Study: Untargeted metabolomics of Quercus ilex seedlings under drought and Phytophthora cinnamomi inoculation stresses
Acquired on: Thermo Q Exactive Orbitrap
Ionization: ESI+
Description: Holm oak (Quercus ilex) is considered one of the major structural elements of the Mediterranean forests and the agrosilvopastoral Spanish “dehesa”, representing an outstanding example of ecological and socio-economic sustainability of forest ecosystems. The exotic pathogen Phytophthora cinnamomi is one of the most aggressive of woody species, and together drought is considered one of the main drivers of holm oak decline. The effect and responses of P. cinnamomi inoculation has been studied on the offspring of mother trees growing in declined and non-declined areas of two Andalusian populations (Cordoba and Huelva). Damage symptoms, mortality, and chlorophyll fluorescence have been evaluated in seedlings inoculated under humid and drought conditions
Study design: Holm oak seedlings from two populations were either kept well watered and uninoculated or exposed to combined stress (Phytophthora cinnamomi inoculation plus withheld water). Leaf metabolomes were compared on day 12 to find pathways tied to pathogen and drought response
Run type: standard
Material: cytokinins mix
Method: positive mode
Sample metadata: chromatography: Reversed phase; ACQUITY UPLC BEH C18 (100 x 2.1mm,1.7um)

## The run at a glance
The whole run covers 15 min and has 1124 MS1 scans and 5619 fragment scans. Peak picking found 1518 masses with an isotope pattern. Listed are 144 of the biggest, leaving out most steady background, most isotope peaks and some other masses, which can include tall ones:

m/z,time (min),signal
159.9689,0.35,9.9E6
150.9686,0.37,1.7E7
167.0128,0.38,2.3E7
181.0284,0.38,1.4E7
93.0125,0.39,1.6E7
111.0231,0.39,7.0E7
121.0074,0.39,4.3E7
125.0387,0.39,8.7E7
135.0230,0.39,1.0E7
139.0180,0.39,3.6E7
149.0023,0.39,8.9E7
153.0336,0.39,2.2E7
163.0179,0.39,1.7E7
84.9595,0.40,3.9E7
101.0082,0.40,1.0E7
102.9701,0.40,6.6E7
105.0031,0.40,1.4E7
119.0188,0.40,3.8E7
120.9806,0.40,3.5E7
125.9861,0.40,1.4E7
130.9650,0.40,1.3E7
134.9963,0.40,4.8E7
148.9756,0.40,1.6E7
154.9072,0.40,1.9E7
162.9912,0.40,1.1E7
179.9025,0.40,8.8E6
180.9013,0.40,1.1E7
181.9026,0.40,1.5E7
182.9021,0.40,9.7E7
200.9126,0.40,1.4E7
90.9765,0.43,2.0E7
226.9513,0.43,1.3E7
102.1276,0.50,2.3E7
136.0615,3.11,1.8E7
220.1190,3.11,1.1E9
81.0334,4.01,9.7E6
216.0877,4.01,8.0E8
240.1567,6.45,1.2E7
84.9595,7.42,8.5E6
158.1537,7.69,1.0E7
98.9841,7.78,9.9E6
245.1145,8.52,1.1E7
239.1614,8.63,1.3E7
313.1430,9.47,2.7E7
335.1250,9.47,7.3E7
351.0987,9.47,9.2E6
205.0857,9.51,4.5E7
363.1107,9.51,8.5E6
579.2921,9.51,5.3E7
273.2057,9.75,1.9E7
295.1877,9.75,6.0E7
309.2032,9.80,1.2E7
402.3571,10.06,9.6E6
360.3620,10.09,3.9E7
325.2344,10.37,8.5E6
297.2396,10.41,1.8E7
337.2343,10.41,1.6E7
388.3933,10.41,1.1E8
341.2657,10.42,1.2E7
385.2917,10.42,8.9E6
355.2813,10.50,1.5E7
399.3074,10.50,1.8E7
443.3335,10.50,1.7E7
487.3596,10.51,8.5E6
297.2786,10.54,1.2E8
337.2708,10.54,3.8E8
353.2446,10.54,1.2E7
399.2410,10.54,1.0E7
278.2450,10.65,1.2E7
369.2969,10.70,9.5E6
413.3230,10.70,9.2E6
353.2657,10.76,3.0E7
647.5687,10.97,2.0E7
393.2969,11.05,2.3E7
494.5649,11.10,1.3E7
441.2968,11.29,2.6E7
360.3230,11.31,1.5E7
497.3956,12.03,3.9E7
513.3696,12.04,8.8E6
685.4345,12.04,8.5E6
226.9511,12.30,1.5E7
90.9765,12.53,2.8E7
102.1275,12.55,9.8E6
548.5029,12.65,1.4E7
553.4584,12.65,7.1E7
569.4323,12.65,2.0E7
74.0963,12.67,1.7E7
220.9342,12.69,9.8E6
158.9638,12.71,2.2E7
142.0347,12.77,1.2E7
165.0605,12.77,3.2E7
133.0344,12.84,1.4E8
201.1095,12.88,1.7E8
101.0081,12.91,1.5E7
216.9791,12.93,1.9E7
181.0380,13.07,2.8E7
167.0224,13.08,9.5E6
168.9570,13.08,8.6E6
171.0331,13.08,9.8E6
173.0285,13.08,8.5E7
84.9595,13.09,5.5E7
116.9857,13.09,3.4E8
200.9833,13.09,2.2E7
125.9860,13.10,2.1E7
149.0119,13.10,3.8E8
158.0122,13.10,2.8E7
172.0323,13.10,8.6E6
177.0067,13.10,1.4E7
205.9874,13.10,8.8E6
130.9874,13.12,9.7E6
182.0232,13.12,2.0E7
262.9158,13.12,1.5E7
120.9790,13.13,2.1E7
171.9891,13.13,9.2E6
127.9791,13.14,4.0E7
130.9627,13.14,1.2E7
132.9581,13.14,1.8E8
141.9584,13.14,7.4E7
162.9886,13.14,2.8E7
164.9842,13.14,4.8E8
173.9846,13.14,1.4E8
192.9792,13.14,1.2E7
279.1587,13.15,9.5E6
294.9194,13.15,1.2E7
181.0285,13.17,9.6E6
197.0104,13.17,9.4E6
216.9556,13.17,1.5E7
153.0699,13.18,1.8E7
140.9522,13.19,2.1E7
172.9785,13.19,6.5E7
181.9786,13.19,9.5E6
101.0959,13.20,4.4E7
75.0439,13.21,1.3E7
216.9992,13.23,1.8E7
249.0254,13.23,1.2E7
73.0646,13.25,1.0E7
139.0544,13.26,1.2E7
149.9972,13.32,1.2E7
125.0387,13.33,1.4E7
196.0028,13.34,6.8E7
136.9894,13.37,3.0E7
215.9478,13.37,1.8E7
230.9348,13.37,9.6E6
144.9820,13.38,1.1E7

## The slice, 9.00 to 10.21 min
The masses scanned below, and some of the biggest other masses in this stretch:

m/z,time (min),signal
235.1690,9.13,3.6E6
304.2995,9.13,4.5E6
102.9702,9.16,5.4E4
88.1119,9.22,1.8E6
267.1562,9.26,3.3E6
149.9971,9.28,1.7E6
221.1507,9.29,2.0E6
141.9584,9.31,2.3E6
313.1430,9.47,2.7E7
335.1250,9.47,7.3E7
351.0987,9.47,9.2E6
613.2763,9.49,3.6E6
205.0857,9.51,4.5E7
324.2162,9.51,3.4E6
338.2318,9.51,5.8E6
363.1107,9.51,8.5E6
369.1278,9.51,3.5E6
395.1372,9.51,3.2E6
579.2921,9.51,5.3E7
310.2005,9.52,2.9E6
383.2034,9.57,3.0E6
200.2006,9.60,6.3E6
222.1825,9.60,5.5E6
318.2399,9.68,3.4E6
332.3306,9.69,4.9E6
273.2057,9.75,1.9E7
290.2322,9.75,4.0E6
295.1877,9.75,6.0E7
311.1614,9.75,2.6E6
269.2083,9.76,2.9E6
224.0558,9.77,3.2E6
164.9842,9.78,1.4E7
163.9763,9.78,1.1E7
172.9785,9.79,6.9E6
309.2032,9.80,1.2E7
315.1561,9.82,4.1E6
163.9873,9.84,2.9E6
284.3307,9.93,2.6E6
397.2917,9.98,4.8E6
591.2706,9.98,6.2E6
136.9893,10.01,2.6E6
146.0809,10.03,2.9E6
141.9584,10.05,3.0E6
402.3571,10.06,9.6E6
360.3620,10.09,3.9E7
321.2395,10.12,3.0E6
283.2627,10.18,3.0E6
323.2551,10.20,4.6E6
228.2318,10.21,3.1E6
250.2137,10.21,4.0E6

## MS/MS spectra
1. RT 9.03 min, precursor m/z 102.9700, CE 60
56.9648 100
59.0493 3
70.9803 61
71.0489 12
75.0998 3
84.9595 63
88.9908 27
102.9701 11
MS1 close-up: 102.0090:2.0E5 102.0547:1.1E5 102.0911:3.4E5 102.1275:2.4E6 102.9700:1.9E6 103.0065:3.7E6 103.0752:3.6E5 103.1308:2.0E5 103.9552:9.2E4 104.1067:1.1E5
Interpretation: Probably not a sample metabolite as such: calcium adduct ion, CaCH3O3+. (p = 0.91) The spectrum may be mixed.

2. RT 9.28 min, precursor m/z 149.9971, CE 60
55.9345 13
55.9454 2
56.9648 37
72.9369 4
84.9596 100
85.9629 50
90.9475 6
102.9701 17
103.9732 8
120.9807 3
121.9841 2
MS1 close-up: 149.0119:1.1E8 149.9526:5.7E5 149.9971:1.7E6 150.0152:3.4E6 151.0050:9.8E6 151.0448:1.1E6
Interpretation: Reads as inorganic or metal-containing ion. (p = 0.80) The spectrum may be mixed.

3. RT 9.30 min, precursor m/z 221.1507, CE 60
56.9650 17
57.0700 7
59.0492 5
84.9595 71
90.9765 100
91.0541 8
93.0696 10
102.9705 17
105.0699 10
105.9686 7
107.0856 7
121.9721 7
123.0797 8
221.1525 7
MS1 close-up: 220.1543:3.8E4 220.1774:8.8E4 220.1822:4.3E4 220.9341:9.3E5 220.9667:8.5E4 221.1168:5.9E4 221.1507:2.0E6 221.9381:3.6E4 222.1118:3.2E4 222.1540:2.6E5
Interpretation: No annotation.

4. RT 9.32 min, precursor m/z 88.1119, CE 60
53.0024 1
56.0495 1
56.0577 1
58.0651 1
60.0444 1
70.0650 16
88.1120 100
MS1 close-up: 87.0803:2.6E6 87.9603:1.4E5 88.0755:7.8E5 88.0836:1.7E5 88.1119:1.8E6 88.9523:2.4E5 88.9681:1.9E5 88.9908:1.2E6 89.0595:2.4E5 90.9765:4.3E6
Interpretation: The ion is C5H14N+.

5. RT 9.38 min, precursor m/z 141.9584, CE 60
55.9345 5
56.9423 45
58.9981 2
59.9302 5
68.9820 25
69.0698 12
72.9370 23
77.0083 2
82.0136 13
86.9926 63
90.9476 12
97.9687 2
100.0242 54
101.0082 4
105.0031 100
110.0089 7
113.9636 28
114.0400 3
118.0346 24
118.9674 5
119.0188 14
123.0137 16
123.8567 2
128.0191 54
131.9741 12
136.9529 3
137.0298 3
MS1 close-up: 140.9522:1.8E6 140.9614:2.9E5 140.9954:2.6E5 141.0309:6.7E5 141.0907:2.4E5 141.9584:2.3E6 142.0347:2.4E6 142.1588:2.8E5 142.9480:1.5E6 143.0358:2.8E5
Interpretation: No confident match or formula. The spectrum may be mixed.

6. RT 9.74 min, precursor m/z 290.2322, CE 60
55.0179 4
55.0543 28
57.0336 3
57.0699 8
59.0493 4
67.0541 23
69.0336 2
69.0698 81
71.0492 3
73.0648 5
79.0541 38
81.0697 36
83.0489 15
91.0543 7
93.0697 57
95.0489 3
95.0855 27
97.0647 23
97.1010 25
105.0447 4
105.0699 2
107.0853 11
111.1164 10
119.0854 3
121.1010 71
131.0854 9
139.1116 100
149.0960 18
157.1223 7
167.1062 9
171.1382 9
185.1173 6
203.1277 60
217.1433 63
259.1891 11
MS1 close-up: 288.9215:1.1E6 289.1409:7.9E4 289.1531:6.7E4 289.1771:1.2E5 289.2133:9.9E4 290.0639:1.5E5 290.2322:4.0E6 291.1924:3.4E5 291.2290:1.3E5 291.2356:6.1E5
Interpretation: The ion is C15H32NO4+. (p = 0.98).
Fragment ions: 55.0543 C4H7+; 57.0699 C4H9+; 67.0541 C5H7+; 69.0698 C5H9+; 73.0648 C4H9O+; 79.0541 C6H7+; 81.0697 C6H9+; 83.0489 C5H7O+; 91.0543 C7H7+; 93.0697 C7H9+; 95.0855 C7H11+; 97.0647 C6H9O+; 97.1010 C7H13+; 107.0853 C8H11+; 111.1164 C8H15+; 121.1010 C9H13+; 131.0854 C10H11+; 139.1116 C9H15O+; 149.0960 C10H13O+; 157.1223 C9H17O2+; 171.1382 C10H19O2+; 203.1277 C10H19O4+ (loss of C5H13N); 217.1433 C11H21O4+ (loss of C4H11N); 259.1891 C14H27O4+ (loss of CH5N)

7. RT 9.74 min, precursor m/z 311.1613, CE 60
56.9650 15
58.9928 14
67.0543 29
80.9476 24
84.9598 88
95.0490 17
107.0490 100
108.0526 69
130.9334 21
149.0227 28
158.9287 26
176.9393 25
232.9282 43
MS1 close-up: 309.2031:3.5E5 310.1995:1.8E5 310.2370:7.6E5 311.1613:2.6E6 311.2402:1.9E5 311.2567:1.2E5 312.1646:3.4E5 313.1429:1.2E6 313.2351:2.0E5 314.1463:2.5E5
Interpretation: Appears at about the same time as scan 6, and the two masses fit one molecule, C15H28O4, as [M+NH4]+ there and [M+K]+ here. That would make the ion C15H28KO4+.

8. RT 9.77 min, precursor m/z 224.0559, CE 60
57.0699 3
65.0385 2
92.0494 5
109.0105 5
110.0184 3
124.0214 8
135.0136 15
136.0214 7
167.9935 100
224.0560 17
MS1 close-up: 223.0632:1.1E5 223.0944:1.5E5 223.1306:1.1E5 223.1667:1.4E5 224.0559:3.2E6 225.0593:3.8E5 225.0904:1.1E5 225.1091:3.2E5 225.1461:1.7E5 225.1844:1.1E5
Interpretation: C11H14NS2+; most likely C11H13NS2 as [M+H]+. No structure assigned. (p = 0.98).
Fragment ions: 92.0494 C6H6N+; 109.0105 C6H5S+; 124.0214 C6H6NS+; 135.0136 C7H5NS+•; 136.0214 C7H6NS+ (loss of C4H8S); 167.9935 C7H6NS2+ (loss of C4H8); 224.0560 precursor
Structure candidates for C11H13NS2 [M+H]+, most likely first: Butylcaptax, CCCCSc1nc2ccccc2s1 (31%); none of these (69%)

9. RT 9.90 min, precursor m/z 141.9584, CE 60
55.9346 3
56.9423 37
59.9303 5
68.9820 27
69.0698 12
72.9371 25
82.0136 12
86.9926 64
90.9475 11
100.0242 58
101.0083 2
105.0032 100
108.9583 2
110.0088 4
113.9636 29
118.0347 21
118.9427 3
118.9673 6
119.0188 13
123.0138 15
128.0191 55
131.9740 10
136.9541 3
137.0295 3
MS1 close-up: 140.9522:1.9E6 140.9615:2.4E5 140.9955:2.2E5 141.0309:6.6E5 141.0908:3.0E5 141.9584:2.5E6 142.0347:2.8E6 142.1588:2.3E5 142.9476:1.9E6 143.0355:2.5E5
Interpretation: Unassigned. The spectrum may be mixed.

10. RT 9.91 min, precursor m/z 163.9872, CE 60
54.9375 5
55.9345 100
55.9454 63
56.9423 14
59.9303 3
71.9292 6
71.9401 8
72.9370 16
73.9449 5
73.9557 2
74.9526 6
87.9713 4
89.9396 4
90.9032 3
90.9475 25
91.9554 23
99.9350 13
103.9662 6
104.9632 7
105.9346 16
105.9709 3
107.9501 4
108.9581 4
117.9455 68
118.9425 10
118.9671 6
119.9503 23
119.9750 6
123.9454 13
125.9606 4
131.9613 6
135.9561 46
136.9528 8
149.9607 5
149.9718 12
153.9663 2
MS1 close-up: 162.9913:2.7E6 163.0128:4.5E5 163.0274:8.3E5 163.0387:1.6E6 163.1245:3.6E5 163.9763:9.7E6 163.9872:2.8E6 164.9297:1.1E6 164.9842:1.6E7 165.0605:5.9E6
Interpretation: Reads as inorganic or metal-containing ion. This scan alone may not settle the call. (p = 0.78) The spectrum may be mixed.

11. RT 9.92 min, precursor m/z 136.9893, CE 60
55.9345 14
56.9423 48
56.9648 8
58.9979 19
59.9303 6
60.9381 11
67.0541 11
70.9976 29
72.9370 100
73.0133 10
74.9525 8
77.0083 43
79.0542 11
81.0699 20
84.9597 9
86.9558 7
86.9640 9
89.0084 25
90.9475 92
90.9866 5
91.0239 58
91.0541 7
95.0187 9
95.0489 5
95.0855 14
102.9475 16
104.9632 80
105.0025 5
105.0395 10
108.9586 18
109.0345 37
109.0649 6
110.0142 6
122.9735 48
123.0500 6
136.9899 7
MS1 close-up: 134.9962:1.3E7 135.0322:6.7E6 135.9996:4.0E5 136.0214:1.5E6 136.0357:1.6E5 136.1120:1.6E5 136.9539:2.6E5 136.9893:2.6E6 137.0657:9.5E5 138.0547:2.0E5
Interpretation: Losses from the precursor: C2H4 to 108.9586, CH4O to 104.9632, C2H6O to 90.9475.

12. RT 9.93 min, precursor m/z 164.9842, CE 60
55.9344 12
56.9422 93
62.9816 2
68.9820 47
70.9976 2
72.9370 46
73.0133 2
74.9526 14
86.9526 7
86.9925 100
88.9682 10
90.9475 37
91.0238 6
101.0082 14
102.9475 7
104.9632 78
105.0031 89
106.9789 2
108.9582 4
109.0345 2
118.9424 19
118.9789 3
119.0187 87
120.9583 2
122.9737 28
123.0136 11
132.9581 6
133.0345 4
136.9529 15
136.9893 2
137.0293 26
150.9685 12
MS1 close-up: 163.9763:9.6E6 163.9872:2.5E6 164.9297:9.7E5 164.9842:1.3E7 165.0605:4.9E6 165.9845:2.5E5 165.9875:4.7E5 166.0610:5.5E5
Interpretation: Reads as inorganic or metal-containing ion. (p = 0.80)

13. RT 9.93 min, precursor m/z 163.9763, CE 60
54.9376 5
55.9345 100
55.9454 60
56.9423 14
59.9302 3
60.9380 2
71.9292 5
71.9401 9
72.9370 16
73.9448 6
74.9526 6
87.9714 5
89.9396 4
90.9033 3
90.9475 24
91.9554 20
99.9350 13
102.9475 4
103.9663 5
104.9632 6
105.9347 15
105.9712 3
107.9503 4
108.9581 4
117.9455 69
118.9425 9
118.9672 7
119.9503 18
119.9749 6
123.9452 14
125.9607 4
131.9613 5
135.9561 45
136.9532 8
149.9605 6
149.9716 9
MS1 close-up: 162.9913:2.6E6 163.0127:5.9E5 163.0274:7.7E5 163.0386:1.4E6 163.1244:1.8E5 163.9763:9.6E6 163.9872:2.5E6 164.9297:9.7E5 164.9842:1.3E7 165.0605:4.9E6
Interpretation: Reads as inorganic or metal-containing ion. (p = 0.80)

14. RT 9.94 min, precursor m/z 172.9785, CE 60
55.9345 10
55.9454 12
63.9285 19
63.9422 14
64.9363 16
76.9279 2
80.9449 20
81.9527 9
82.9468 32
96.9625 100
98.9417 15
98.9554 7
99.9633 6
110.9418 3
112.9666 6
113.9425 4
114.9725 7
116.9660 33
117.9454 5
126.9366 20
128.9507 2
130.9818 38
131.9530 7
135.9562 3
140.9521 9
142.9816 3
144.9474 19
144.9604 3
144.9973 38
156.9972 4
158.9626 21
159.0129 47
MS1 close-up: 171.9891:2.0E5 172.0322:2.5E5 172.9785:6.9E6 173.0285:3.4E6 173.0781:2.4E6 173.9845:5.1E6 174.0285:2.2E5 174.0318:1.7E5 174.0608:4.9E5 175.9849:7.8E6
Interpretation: Reads as inorganic or metal-containing ion. (p = 0.80)

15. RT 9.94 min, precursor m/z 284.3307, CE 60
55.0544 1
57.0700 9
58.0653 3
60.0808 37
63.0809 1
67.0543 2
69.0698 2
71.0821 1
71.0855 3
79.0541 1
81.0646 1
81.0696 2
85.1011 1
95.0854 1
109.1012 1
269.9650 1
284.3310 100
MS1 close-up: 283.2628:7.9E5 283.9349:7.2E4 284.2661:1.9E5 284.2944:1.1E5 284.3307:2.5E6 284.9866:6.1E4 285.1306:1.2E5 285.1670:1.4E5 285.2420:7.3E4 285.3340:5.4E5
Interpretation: C19H42N+; most likely C19H42N as [M]+. No structure assigned. (p = 0.97).
Fragment ions: 57.0700 C4H9+; 58.0653 C3H8N+; 60.0808 C3H10N+; 69.0698 C5H9+; 71.0855 C5H11+; 284.3310 precursor
Structure candidates for C19H42N [M]+, most likely first: cetrimonium, CCCCCCCCCCCCCCCC[N+](C)(C)C (17%); none of these (83%)

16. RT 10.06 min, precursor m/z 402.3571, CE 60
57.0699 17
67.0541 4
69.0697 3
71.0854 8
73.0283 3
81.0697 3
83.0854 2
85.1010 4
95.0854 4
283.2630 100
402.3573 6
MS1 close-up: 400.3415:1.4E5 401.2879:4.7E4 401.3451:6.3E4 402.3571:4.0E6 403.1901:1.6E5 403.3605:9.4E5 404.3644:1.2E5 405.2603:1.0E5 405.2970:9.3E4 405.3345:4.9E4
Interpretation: The ion is C23H48NO4+. (p = 0.99).
Fragment ions: 57.0699 C4H9+; 71.0854 C5H11+; 283.2630 C18H35O2+; 402.3573 precursor

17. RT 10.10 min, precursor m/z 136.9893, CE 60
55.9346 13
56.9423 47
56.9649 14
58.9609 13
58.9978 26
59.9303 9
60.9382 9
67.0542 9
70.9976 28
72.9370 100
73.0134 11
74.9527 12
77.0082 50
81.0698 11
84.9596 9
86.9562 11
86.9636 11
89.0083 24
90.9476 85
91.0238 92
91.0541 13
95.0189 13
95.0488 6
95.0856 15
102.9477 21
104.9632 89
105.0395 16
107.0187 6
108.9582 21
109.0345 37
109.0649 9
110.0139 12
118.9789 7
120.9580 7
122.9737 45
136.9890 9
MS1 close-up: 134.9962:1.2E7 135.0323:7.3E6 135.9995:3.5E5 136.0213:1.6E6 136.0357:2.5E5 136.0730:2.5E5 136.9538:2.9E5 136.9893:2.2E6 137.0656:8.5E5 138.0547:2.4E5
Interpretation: Losses from the precursor: C2H4 to 108.9582, CH4O to 104.9632, C2H6O to 90.9476.

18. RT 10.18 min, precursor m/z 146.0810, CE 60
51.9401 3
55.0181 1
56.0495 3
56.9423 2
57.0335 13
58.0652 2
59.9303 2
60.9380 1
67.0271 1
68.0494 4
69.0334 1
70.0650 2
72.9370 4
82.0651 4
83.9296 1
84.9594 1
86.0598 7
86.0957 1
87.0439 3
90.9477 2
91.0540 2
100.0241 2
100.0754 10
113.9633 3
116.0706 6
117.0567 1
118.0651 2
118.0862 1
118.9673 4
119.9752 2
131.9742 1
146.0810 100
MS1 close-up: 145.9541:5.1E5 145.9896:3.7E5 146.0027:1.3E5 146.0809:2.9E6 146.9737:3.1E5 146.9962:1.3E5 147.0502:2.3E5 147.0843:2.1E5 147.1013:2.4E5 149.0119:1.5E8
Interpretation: The ion is C6H12NO3+. (p = 0.99).
Fragment ions: 55.0181 C3H3O+ (loss of C3H9NO2); 56.0495 C3H6N+ (loss of C3H6O3); 57.0335 C3H5O+ (loss of C3H7NO2); 58.0652 C3H8N+ (loss of C3H4O3); 68.0494 C4H6N+ (loss of C2H6O3); 69.0334 C4H5O+ (loss of C2H7NO2); 70.0650 C4H8N+ (loss of C2H4O3); 82.0651 C5H8N+ (loss of CH2O2 + H2O); 86.0598 C4H8NO+ (loss of C2H4O2); 87.0439 C4H7O2+ (loss of C2H5NO); 100.0754 C5H10NO+ (loss of CH2O2); 116.0706 C5H10NO2+ (loss of CH2O); 118.0862 C5H12NO2+ (loss of CO); 146.0810 precursor
Structure candidates for C6H11NO3 [M+H]+, most likely first: OCC12COCN1COC2 (21%); none of these (79%)

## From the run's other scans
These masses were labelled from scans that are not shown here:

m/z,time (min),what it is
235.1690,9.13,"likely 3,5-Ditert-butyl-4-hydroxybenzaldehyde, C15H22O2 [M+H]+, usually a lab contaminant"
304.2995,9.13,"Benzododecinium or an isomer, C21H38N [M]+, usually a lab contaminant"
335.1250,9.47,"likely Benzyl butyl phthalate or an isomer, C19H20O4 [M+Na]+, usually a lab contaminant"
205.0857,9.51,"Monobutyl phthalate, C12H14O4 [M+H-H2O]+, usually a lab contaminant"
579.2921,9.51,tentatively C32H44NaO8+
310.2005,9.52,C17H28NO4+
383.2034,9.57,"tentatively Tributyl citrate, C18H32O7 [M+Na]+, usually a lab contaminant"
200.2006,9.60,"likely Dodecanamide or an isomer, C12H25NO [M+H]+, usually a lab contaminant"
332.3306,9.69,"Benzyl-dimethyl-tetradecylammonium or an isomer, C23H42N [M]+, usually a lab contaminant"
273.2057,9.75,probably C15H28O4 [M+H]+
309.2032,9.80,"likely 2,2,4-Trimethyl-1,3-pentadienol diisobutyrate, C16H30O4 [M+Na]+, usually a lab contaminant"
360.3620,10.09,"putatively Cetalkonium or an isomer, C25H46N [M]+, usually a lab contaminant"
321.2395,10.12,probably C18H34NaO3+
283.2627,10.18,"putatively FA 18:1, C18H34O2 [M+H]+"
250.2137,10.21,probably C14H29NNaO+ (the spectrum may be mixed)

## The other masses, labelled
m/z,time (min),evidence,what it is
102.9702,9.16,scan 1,probably a calcium adduct ion
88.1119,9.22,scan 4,probably C5H14N+
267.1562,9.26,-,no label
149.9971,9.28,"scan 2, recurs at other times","probably an inorganic or metal-containing ion (perhaps background, or a peak's tail)"
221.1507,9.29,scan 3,no label
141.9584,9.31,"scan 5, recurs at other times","no label (perhaps background, or a peak's tail)"
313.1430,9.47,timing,"probably [M+H]+ of the molecule that gives 335.1250 (likely Benzyl butyl phthalate or an isomer), usually a lab contaminant"
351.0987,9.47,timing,"probably [M+K]+ of the molecule that gives 335.1250 (likely Benzyl butyl phthalate or an isomer), usually a lab contaminant"
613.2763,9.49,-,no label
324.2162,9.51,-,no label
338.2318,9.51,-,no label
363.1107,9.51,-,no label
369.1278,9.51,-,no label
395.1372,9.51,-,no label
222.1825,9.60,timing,"probably [M+Na]+ of the molecule that gives 200.2006 (likely Dodecanamide or an isomer), usually a lab contaminant"
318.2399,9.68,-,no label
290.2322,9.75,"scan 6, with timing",probably [M+NH4]+ of the molecule that gives 273.2057 (C15H28O4)
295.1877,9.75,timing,probably [M+Na]+ of the molecule that gives 273.2057 (C15H28O4)
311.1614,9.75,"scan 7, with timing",probably [M+K]+ of the molecule that gives 273.2057 (C15H28O4)
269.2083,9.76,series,"likely an ethoxylated polymer, in a series 44.026 Da apart in neutral mass"
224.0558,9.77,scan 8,probably C11H13NS2 [M+H]+
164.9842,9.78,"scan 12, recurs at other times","probably an inorganic or metal-containing ion (perhaps background, or a peak's tail)"
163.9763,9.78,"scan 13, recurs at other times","probably an inorganic or metal-containing ion (perhaps background, or a peak's tail)"
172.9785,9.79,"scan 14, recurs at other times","probably an inorganic or metal-containing ion (perhaps background, or a peak's tail)"
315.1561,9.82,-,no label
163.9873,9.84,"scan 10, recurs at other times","probably an inorganic or metal-containing ion (perhaps background, or a peak's tail)"
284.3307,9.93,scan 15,probably C19H42N [M]+
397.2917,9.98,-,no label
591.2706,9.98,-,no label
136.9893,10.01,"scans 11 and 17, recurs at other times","no label (perhaps background, or a peak's tail)"
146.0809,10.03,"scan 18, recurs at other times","C6H12NO3+ (perhaps background, or a peak's tail)"
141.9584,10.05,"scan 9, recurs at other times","no label (perhaps background, or a peak's tail)"
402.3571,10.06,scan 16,C23H48NO4+
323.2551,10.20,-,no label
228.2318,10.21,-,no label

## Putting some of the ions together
- At 9.47 min, 3 masses probably come from one molecule, likely Benzyl butyl phthalate or an isomer (C19H20O4), usually a lab contaminant: 335.1250 [M+Na]+, 313.1430 [M+H]+ and 351.0987 [M+K]+.
- At 9.60 min, 2 masses probably come from one molecule, likely Dodecanamide or an isomer (C12H25NO), usually a lab contaminant: 200.2006 [M+H]+ and 222.1825 [M+Na]+.
- At 9.75 min, 4 masses probably come from one molecule, C15H28O4: 273.2057 [M+H]+, 295.1877 [M+Na]+, 290.2322 [M+NH4]+ and 311.1614 [M+K]+.